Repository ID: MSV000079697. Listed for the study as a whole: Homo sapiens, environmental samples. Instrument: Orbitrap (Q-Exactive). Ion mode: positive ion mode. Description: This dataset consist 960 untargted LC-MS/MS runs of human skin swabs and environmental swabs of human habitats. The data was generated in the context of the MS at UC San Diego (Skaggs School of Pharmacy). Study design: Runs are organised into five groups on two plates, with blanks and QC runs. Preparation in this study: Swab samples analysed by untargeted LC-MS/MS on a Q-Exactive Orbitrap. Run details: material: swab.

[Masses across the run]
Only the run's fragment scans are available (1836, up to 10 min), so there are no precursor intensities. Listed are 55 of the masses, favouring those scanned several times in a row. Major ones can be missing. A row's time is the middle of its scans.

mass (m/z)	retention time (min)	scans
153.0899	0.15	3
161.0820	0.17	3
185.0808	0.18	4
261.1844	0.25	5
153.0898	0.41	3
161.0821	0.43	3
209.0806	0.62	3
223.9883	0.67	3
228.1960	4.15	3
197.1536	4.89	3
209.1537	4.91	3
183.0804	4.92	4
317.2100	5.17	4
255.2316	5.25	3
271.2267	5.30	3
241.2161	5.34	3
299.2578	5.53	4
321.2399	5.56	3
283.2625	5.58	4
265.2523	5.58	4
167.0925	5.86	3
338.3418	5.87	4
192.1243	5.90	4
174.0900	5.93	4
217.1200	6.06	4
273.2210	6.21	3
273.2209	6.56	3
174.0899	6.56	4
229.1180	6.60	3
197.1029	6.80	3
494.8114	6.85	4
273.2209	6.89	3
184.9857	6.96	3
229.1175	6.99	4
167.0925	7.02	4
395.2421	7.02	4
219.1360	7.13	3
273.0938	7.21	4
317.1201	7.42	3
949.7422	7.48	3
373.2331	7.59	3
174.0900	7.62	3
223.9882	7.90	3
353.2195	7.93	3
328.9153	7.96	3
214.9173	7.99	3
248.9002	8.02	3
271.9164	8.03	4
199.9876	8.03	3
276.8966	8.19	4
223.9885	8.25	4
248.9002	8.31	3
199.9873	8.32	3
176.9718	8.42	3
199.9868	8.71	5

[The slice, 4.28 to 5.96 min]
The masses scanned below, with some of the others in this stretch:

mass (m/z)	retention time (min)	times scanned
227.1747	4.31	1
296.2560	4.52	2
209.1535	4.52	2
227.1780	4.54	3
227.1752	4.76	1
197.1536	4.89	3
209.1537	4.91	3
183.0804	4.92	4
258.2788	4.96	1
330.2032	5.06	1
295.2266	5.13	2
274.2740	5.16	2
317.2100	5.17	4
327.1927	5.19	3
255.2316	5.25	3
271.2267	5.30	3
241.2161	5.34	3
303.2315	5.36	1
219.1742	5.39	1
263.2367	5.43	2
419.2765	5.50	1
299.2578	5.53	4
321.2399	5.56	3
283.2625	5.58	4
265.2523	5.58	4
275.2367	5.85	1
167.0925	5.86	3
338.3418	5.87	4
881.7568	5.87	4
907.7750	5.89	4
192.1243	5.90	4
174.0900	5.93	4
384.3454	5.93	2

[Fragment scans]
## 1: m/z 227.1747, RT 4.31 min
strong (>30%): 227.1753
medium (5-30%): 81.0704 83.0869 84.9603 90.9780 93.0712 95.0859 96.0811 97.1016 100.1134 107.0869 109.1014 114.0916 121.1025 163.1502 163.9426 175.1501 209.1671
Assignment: Tentative composition C12H23N2O2+.

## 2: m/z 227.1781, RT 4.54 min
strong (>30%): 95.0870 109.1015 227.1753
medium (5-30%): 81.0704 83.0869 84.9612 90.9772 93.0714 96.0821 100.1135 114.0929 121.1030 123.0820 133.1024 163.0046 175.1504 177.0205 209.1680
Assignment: Mass differences fit H2O to 209.1680. Fragments with one fitting formula: 109.1015 C8H13+, 81.0704 C6H9+.

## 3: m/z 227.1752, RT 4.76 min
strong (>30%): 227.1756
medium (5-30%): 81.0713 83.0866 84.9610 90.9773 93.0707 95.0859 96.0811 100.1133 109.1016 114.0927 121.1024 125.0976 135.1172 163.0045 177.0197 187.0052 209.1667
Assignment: Tentative composition C12H23N2O2+.

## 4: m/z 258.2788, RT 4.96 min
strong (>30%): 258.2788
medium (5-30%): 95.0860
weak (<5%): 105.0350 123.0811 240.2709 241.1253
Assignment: Ion formula C16H36NO+; adduct and structure open. Confidence 0.92.
Annotated peaks: 95.0860 C7H11+ | 258.2788 C16H36NO+ (precursor)

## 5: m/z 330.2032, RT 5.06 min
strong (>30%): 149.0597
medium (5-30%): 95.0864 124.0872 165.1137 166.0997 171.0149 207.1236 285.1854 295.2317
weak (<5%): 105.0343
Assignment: Fragments with one fitting formula: 124.0872 C6H10N3+, 95.0864 C7H11+.

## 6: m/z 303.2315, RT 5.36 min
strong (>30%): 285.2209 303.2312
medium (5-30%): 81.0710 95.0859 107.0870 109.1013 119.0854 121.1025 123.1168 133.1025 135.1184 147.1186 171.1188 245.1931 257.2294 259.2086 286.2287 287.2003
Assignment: Ion formula C20H31O2+; adduct and structure open. Confidence 1.00.
Annotated peaks: 81.0710 C6H9+ | 95.0859 C7H11+ | 109.1013 C8H13+ | 119.0854 C9H11+ | 121.1025 C9H13+ | 123.1168 C9H15+ | 133.1025 C10H13+ | 285.2209 C20H29O+ loss of H2O | 286.2287 C20H30O+• | 287.2003 C19H27O2+ loss of CH4 | 303.2312 C20H31O2+ (precursor)

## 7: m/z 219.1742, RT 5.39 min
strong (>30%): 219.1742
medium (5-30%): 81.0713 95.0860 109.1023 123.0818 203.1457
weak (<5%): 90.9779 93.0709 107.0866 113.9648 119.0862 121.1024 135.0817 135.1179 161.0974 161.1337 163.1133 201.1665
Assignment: Ion formula C15H23O+; adduct and structure open. Confidence 1.00.
Annotated peaks: 93.0709 C7H9+ | 95.0860 C7H11+ | 107.0866 C8H11+ | 109.1023 C8H13+ | 119.0862 C9H11+ | 121.1024 C9H13+ loss of C6H10O | 123.0818 C8H11O+ loss of C7H12 | 135.0817 C9H11O+ loss of C6H12 | 135.1179 C10H15+ loss of C5H8O | 161.0974 C11H13O+ loss of C4H10 | 161.1337 C12H17+ loss of C3H6O | 219.1742 C15H23O+ (precursor)

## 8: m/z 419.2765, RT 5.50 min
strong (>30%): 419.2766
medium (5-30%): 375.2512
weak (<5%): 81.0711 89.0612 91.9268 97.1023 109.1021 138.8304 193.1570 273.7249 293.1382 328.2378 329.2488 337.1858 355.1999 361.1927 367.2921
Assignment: Likely formula C23H40O5 ([M+Na]+, ion C23H40NaO5+). Another ion of the same compound would help confirm this. Confidence 0.93.
Annotated peaks: 97.1023 C7H13+ | 109.1021 C8H13+ | 193.1570 C11H22NaO+ | 329.2488 C22H33O2+ | 375.2512 C21H36NaO4+ loss of C2H4O | 419.2766 C23H40NaO5+ (precursor)

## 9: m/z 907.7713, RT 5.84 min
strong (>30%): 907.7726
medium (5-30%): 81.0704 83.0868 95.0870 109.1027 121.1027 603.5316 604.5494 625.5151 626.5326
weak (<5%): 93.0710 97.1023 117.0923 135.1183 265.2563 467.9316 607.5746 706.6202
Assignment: Ion formula C57H104NaO6+; adduct and structure open. A better scan would help confirm this.

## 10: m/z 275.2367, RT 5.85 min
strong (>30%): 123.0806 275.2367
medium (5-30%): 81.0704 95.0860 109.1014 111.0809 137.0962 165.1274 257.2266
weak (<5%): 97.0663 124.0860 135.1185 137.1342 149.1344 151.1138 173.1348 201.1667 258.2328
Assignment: Likely formula C19H30O ([M+H]+, ion C19H31O+). Confidence 0.96.
Annotated peaks: 81.0704 C6H9+ | 95.0860 C7H11+ | 109.1014 C8H13+ | 111.0809 C7H11O+ | 123.0806 C8H11O+ | 137.0962 C9H13O+ | 165.1274 C11H17O+ | 257.2266 C19H29+ loss of H2O | 275.2367 C19H31O+ (precursor)
Chance of each structure for C19H30O [M+H]+: 0.07 C=C1C(=O)CCC2C1(C)CCC1C(C)(C)CCCC12C | 0.06 CC12CCC3C(CCC4CCCCC43C)C1CC=C2O | 0.05 CC12CCCC1C1CCC3CCC=C(O)C3(C)C1CC2 | 0.03 CCC1=C2CCC3C(C)(C)CCCC3(C)C2CCC1=O | 0.79 not listed

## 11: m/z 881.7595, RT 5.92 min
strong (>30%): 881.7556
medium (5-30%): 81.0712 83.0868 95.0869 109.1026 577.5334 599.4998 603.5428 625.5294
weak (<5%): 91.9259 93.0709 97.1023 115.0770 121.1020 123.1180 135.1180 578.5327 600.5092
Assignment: Tentative composition C55H102NaO6+. Another ion of the same compound would help confirm this.

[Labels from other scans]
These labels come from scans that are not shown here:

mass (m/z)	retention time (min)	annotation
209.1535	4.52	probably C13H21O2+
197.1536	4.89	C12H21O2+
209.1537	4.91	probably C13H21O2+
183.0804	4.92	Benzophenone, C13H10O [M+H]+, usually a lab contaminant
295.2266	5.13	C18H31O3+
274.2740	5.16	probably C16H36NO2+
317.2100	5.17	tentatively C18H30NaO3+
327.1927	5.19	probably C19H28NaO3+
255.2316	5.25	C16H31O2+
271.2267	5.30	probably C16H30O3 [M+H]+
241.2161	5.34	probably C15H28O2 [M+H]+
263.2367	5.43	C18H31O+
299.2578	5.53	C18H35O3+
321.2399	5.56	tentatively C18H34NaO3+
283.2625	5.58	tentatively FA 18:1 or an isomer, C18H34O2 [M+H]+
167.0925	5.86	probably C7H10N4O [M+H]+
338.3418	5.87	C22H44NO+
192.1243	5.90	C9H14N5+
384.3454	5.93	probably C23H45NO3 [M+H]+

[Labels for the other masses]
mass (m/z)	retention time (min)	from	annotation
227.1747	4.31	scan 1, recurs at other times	tentatively C12H23N2O2+ (perhaps background, or a peak's tail)
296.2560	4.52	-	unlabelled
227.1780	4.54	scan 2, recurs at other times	unlabelled (perhaps background, or a peak's tail)
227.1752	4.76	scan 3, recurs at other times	tentatively C12H23N2O2+ (perhaps background, or a peak's tail)
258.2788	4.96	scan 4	C16H36NO+
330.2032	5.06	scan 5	unlabelled
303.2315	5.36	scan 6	C20H31O2+
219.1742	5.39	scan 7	C15H23O+
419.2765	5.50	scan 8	probably C23H40O5 [M+Na]+
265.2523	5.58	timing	probably [M+H-H2O]+ of the molecule that gives 283.2625 (tentatively FA 18:1 or an isomer)
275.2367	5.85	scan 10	probably C19H30O [M+H]+
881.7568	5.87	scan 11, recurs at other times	tentatively C55H102NaO6+ (perhaps background, or a peak's tail)
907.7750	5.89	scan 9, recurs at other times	probably C57H104NaO6+ (perhaps background, or a peak's tail)
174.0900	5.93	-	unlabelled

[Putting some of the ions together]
- At 5.58 min, 2 masses probably come from one molecule, tentatively FA 18:1 or an isomer (C18H34O2): 283.2625 [M+H]+ and 265.2523 [M+H-H2O]+.